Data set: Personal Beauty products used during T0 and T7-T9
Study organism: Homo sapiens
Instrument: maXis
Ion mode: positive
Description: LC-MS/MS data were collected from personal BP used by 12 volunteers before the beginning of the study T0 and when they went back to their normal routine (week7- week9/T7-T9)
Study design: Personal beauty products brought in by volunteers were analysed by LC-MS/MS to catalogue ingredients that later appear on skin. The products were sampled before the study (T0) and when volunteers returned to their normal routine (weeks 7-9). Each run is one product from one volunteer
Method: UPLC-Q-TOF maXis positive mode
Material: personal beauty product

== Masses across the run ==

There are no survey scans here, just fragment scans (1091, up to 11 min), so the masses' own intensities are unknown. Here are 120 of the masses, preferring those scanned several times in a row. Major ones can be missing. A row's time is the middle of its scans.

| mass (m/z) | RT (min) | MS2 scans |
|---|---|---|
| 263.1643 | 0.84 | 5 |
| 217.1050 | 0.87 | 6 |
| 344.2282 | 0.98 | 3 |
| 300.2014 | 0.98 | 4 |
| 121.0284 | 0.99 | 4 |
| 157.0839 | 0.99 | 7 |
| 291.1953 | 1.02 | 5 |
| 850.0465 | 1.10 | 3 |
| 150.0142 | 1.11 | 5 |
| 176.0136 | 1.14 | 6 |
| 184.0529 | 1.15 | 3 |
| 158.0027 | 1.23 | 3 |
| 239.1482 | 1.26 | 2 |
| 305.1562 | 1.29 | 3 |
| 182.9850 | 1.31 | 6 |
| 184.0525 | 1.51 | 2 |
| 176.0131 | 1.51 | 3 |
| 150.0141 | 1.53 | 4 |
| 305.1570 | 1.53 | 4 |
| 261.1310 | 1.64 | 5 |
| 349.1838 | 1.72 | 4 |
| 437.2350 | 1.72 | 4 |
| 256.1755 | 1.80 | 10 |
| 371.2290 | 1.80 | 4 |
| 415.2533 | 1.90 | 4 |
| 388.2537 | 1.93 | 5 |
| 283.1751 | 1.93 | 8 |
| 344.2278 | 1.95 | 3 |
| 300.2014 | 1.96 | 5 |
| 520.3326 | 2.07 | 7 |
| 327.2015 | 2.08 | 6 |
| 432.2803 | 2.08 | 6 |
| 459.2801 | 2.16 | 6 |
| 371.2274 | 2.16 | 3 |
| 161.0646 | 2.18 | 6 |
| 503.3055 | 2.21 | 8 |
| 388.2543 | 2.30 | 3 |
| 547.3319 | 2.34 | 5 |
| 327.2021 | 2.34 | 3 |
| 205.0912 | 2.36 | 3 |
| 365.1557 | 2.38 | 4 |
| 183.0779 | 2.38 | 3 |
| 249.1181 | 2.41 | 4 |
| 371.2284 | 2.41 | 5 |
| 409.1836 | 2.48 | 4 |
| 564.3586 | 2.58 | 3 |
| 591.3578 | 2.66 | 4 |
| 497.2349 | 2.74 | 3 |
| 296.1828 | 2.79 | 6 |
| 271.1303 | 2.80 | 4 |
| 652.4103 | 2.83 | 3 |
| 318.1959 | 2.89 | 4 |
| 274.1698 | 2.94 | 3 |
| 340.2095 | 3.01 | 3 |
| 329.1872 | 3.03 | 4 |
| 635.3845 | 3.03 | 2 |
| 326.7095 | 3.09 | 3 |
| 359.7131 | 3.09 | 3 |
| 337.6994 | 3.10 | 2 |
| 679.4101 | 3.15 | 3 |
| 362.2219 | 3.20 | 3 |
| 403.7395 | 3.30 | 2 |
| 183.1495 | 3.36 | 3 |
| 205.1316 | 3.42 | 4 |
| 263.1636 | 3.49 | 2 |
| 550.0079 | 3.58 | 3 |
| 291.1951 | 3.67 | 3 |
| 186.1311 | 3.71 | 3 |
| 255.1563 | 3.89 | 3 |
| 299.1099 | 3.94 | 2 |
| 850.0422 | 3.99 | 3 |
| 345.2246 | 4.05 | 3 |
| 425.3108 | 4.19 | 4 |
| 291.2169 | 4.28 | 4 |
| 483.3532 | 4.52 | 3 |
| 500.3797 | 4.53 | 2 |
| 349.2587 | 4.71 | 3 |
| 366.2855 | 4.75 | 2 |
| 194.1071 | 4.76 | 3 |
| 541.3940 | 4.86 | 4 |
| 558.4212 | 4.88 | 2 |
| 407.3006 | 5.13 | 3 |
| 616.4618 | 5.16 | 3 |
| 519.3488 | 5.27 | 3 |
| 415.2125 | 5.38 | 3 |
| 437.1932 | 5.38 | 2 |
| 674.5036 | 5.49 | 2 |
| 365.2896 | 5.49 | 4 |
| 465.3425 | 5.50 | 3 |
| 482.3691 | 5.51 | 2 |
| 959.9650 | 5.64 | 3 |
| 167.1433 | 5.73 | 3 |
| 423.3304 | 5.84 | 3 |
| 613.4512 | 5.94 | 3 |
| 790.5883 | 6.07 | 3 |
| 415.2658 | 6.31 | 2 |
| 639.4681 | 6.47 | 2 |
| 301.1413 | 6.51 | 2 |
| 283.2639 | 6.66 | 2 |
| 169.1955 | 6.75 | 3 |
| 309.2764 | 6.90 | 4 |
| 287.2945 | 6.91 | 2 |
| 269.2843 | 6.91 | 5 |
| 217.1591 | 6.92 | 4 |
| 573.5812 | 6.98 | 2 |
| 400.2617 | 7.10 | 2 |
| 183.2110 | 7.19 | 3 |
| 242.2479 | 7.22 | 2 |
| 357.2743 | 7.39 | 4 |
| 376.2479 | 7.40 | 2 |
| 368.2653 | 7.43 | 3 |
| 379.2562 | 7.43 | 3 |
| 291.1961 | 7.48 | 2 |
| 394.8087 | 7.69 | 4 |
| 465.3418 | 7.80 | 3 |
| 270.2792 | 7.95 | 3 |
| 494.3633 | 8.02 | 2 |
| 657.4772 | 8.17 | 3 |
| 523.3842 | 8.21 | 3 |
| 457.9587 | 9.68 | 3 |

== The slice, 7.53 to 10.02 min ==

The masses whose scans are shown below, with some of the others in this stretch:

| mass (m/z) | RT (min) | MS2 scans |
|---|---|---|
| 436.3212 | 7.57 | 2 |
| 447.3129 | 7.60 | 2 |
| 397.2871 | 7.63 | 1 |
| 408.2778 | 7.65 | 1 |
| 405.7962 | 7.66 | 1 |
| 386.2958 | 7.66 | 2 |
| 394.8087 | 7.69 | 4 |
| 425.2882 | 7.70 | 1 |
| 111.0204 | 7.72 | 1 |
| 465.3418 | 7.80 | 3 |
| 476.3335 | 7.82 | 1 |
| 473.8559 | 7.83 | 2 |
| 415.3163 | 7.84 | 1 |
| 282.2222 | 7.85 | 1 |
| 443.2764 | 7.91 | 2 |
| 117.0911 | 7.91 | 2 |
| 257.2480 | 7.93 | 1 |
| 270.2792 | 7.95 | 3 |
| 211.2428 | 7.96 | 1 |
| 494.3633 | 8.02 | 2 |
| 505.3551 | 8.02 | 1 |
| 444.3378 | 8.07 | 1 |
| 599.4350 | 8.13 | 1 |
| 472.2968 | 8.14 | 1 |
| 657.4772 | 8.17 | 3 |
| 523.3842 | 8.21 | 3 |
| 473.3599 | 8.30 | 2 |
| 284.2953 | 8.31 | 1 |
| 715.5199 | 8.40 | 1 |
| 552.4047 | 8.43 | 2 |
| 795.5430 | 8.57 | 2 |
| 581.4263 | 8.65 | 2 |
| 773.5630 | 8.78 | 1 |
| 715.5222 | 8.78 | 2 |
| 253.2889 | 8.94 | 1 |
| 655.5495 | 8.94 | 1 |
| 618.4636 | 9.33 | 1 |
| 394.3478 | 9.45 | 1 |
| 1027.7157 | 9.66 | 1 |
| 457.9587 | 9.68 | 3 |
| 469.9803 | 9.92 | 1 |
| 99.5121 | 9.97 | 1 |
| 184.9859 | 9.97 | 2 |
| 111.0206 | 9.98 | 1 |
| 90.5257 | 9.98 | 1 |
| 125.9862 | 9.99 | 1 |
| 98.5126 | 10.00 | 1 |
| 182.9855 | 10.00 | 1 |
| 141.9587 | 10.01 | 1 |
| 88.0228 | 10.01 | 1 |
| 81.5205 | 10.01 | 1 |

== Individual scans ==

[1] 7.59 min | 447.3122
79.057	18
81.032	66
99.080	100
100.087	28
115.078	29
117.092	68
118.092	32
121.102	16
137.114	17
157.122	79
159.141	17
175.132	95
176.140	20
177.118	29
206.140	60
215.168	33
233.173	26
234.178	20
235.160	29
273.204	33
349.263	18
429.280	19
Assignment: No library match. No confident formula. Small ions: 121.102 C9H13+.

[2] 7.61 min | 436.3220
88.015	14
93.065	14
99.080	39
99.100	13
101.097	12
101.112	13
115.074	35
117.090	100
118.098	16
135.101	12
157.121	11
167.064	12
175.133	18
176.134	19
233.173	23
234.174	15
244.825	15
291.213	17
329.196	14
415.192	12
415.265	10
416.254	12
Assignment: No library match. No confident formula. Small ions: 135.101 C6H15O3+, 118.098 C4H12N3O+.

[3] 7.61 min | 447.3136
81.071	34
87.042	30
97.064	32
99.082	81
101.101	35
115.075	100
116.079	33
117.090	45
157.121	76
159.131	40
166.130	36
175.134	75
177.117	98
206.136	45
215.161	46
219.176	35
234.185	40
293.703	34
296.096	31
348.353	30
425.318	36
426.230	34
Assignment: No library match. No confident formula. Small ions: 99.082 C6H11O+, 81.071 C6H9+.

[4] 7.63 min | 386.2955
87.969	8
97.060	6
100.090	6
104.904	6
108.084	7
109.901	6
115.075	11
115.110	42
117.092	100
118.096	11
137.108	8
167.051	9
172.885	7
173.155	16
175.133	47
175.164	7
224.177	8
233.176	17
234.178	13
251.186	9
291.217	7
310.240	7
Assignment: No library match. No confident formula. Small ions: 137.108 C8H13N2+.

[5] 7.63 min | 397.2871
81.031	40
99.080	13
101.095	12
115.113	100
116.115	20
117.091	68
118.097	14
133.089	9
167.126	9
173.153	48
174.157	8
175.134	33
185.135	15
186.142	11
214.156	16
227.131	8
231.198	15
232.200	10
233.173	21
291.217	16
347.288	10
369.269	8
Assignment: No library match. No confident formula. Small ions: 115.113 C7H15O+.

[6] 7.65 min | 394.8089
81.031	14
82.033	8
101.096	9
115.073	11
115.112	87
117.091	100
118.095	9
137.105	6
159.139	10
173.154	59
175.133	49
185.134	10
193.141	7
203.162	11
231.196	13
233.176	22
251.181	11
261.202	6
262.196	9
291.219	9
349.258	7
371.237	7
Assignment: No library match. No confident formula. Small ions: 159.139 C9H19O2+.

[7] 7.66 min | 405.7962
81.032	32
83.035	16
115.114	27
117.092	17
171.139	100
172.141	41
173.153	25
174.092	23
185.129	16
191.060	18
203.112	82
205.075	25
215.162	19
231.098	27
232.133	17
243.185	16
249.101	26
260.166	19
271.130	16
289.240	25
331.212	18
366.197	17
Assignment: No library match. No confident formula. Small ions: 171.139 C10H19O2+, 117.092 C6H13O2+.

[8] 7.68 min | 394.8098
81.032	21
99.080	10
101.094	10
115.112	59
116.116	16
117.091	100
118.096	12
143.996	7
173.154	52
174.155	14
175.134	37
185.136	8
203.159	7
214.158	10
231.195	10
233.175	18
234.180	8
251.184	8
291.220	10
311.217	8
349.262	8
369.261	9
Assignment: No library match. No confident formula. Small ions: 173.154 C10H21O2+.

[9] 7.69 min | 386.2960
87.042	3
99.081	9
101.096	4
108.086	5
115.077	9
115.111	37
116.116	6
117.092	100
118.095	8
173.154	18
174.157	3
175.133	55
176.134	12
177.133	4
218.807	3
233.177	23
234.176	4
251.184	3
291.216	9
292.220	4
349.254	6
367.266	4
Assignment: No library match. No confident formula. Small ions: 117.092 C6H13O2+, 115.077 C6H11O2+.

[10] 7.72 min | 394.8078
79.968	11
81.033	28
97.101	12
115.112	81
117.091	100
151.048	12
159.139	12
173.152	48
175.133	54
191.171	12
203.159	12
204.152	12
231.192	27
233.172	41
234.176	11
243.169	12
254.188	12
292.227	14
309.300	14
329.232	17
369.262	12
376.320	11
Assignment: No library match. No confident formula. Small ions: 159.139 C9H19O2+, 97.101 C7H13+.

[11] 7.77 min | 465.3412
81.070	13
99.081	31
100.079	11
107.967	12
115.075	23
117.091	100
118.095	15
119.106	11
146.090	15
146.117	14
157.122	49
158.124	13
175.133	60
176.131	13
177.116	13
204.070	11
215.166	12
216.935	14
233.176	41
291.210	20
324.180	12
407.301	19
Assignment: Ion C24H49O8+, likely [M+H]+ of C24H48O8; structure open.
Fragment ions: 81.070 = C6H9+; 99.081 = C6H11O+; 115.075 = C6H11O2+; 117.091 = C6H13O2+; 119.106 = C6H15O2+; 157.122 = C9H17O2+; 175.133 = C9H19O3+; 215.166 = C12H23O3+; 233.176 = C12H25O4+; 407.301 = C21H43O7+
Possible structures (probability): PPG (8), CC(O)COC(C)COC(C)COC(C)COC(C)COC(C)COC(C)COC(C)CO as [M+H-H2O]+: 0.16; 1,5,9,13,17,21,25,29-octaoxacyclodotriacontane, C1COCCCOCCCOCCCOCCCOCCCOCCCOCCCOC1 as [M+H]+: 0.04; none of these: 0.80

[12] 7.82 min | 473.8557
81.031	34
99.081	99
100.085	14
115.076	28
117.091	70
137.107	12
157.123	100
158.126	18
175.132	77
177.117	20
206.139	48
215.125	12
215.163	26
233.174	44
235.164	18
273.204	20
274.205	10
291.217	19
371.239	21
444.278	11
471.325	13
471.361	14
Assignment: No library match. No confident formula. Small ions: 157.123 C9H17O2+, 137.107 C8H13N2+.

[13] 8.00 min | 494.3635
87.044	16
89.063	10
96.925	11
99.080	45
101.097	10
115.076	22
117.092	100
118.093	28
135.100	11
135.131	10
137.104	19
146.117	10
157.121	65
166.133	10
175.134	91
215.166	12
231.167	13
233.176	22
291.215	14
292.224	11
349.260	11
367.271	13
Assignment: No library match. No confident formula. Small ions: 135.100 C6H15O3+, 87.044 C4H7O2+.

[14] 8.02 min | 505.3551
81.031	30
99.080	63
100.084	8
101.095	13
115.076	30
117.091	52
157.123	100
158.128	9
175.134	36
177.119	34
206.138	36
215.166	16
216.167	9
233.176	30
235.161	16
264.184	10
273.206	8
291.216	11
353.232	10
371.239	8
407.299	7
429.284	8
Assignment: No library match. No confident formula. Small ions: 157.123 C9H17O2+, 115.076 C6H11O2+.

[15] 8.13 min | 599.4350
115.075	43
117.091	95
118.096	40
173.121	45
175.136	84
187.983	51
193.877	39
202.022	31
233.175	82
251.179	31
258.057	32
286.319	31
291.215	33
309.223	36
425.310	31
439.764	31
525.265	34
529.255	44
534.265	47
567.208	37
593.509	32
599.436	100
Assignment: Tentatively PPG (10), CC(O)COC(C)COC(C)COC(C)COC(C)COC(C)COC(C)COC(C)COC(C)COC(C)CO or a related isomer (C30H62O11, [M+H]+). Some main peaks are unassigned, so the spectrum may be mixed.

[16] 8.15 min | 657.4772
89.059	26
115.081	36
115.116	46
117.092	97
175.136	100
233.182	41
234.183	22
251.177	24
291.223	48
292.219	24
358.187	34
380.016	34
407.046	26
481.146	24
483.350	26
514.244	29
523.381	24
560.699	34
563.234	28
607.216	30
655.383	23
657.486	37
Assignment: Tentative composition C33H69O12+. This spectrum alone may not be enough to confirm it. Some main peaks are unassigned, so the spectrum may be mixed.

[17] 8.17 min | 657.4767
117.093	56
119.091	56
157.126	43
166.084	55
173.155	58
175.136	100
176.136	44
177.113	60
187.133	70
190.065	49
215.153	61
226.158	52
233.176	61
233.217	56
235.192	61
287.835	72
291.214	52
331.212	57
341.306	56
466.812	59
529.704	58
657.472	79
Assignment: Tentative composition C33H69O12+. This scan alone may not settle the call. Some main peaks are unassigned, so the spectrum may be mixed.

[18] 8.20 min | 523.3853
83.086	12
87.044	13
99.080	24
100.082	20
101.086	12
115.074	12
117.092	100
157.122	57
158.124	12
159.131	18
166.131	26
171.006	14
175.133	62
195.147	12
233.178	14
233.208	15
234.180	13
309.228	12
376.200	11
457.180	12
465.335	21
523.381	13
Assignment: Likely PPG (9), CC(O)COC(C)COC(C)COC(C)COC(C)COC(C)COC(C)COC(C)COC(C)CO or a close isomer (C27H56O10, [M+H-H2O]+).
Fragment ions: 83.086 = C6H11+; 87.044 = C4H7O2+; 99.080 = C6H11O+; 117.092 = C6H13O2+; 157.122 = C9H17O2+; 175.133 = C9H19O3+; 309.228 = C15H33O6+; 523.381 = C27H55O9+ precursor
Possible structures for C27H56O10 [M+H-H2O]+ (probability): PPG (9), CC(O)COC(C)COC(C)COC(C)COC(C)COC(C)COC(C)COC(C)COC(C)CO: 0.43; none of these: 0.57

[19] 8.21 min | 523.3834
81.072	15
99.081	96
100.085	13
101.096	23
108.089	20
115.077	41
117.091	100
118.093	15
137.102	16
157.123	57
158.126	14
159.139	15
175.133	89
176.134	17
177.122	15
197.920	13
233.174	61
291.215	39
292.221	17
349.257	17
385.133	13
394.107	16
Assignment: Ion C27H55O9+, likely [M+H]+ of C27H54O9; structure open.
Fragment ions: 99.081 = C6H11O+; 101.096 = C6H13O+; 117.091 = C6H13O2+; 157.123 = C9H17O2+; 175.133 = C9H19O3+; 233.174 = C12H25O4+; 291.215 = C15H31O5+; 349.257 = C18H37O6+

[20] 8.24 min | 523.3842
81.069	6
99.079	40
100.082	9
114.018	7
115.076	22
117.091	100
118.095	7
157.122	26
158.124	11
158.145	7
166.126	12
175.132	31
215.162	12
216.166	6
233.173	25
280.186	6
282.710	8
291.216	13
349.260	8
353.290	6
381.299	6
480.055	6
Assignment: Ion C27H55O9+, likely [M+H]+ of C27H54O9; structure open. Likely class: Organooxygen compounds.
Fragment ions: 81.069 = C6H9+; 99.079 = C6H11O+; 115.076 = C6H11O2+; 117.091 = C6H13O2+; 157.122 = C9H17O2+; 175.132 = C9H19O3+; 215.162 = C12H23O3+; 233.173 = C12H25O4+; 291.216 = C15H31O5+; 349.260 = C18H37O6+

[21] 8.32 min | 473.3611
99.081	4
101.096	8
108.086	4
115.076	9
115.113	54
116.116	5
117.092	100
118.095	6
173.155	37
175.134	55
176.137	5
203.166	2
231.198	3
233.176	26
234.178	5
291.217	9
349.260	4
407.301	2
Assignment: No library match. No confident formula. Small ions: 173.155 C10H21O2+, 117.092 C6H13O2+, 115.113 C7H15O+.

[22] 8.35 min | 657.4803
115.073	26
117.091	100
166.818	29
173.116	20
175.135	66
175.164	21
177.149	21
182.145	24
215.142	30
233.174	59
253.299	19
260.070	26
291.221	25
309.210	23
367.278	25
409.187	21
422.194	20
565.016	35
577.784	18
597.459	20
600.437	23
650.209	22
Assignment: [M+H]+ of C33H68O12, probably PPG (11), CC(O)COC(C)COC(C)COC(C)COC(C)COC(C)COC(C)COC(C)COC(C)COC(C)COC(C)CO. Some main peaks are unassigned, so the spectrum may be mixed.

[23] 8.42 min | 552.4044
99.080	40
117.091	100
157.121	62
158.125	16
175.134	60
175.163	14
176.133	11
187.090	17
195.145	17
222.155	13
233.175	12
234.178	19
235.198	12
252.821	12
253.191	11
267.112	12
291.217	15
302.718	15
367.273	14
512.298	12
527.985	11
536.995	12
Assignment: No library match. No confident formula.

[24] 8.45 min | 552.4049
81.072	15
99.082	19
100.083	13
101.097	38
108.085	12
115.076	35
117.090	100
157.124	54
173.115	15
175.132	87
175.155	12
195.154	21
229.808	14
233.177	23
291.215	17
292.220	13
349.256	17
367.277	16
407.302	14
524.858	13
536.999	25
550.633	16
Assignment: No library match. No confident formula. Small ions: 99.082 C6H11O+.

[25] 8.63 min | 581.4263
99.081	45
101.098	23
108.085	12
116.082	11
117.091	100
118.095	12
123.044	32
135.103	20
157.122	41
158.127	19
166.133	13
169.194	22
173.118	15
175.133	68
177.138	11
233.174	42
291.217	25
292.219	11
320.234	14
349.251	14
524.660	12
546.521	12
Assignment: Tentative composition C30H61O10+.
Fragment ions: 99.081 = C6H11O+; 117.091 = C6H13O2+; 123.044 = C7H7O2+; 157.122 = C9H17O2+; 169.194 = C12H25+; 173.118 = C9H17O3+; 175.133 = C9H19O3+; 233.174 = C12H25O4+; 291.217 = C15H31O5+
Possible structures for C30H60O10 [M+H]+ (probability): CCC(C)(C)C(=O)OCC(C)OCC(C)OCC(C)OCC(C)OCC(C)OCC(C)OCC(C)OCC(C)O: 0.10; none of these: 0.90

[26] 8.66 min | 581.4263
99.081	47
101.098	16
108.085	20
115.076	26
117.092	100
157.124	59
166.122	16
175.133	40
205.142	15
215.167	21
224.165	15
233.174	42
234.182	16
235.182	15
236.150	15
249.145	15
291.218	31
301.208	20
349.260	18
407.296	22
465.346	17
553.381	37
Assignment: Tentative composition C30H61O10+.
Fragment ions: 99.081 = C6H11O+; 115.076 = C6H11O2+; 117.092 = C6H13O2+; 157.124 = C9H17O2+; 175.133 = C9H19O3+; 205.142 = C10H21O4+; 233.174 = C12H25O4+; 291.218 = C15H31O5+; 349.260 = C18H37O6+; 407.296 = C21H43O7+; 465.346 = C24H49O8+
Possible structures for C30H60O10 [M+H]+ (probability): CCC(C)(C)C(=O)OCC(C)OCC(C)OCC(C)OCC(C)OCC(C)OCC(C)OCC(C)OCC(C)O: 0.09; CCC(C)(C)C(=O)OC(C)COC(C)COC(C)COC(C)COC(C)COC(C)COC(C)COC(C)CO: 0.03; none of these: 0.88

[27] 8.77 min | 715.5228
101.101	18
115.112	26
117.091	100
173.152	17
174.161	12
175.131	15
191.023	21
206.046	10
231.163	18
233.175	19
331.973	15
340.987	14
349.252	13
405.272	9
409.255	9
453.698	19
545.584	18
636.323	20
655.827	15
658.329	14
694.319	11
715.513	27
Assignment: Tentative composition C36H75O13+.
Fragment ions: 115.112 = C7H15O+; 117.091 = C6H13O2+; 173.152 = C10H21O2+; 175.131 = C9H19O3+; 233.175 = C12H25O4+; 349.252 = C25H33O+; 715.513 = C36H75O13+ precursor
Possible structures for C36H74O13 [M+H]+ (probability): PPG (12), CC(O)COC(C)COC(C)COC(C)COC(C)COC(C)COC(C)COC(C)COC(C)COC(C)COC(C)COC(C)CO: 0.18; OCCCOCCCOCCCOCCCOCCCOCCCOCCCOCCCOCCCOCCCOCCCOCCCO: 0.08; COCCOCCCOCCCOCCCOCCCOCCCOCCCOCCCOCCCOCCCOCCCOCCCO: 0.05; none of these: 0.69

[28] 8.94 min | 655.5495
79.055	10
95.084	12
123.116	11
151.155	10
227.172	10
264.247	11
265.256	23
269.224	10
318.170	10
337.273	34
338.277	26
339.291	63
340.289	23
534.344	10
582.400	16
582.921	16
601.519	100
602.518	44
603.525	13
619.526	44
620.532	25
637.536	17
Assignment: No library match. No confident formula. Neutral losses: H2O to 637.536, 2 H2O to 619.526, 3 H2O to 601.519. Small ions: 79.055 C6H7+.

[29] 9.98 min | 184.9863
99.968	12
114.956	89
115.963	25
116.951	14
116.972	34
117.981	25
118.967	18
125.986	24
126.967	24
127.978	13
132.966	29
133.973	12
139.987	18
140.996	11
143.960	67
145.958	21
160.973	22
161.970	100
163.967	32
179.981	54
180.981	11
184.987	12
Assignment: Likely inorganic or metal-containing ion.

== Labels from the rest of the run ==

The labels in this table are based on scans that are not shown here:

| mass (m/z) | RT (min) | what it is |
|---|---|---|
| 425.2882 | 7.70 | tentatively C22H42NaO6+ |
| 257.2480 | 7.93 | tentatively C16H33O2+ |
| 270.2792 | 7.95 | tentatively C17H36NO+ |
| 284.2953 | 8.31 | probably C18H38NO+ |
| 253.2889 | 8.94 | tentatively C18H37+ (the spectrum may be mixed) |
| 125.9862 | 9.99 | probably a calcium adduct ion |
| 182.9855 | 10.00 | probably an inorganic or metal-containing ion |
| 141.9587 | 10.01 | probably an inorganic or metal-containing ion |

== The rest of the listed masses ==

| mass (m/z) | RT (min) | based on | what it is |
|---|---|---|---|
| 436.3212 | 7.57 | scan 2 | not assigned |
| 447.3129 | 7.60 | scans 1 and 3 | not assigned |
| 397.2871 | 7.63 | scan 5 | not assigned |
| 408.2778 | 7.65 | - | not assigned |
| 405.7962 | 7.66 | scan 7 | not assigned |
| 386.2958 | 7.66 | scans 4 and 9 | not assigned |
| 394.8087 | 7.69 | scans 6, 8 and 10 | not assigned |
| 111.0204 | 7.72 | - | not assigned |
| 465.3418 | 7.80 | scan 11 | probably C24H48O8 [M+H]+ |
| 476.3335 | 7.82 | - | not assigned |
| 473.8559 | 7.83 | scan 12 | not assigned |
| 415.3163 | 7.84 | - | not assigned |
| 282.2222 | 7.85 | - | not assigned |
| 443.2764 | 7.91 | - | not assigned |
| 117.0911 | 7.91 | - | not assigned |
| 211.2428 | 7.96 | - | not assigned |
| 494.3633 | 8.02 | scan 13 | not assigned |
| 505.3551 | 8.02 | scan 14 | not assigned |
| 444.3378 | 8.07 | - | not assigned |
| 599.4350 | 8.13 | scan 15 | tentatively PPG (10) or an isomer, C30H62O11 [M+H]+ (the spectrum may be mixed), usually a lab contaminant |
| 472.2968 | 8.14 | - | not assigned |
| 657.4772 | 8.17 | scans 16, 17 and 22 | likely PPG (11), C33H68O12 [M+H]+ (the spectrum may be mixed), usually a lab contaminant |
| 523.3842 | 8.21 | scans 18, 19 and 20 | likely PPG (9) or an isomer, C27H56O10 [M+H-H2O]+, usually a lab contaminant |
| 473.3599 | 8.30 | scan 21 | not assigned |
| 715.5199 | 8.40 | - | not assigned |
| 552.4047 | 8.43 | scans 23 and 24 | not assigned |
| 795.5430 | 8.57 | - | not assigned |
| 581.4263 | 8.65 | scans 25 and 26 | tentatively C30H61O10+ |
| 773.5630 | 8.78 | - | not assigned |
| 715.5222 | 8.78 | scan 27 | tentatively C36H75O13+ |
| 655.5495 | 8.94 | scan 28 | not assigned |
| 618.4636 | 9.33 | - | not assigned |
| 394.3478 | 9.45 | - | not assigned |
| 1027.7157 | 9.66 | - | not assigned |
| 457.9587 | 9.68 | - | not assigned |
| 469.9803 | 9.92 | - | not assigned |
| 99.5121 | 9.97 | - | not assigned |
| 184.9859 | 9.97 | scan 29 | probably an inorganic or metal-containing ion |
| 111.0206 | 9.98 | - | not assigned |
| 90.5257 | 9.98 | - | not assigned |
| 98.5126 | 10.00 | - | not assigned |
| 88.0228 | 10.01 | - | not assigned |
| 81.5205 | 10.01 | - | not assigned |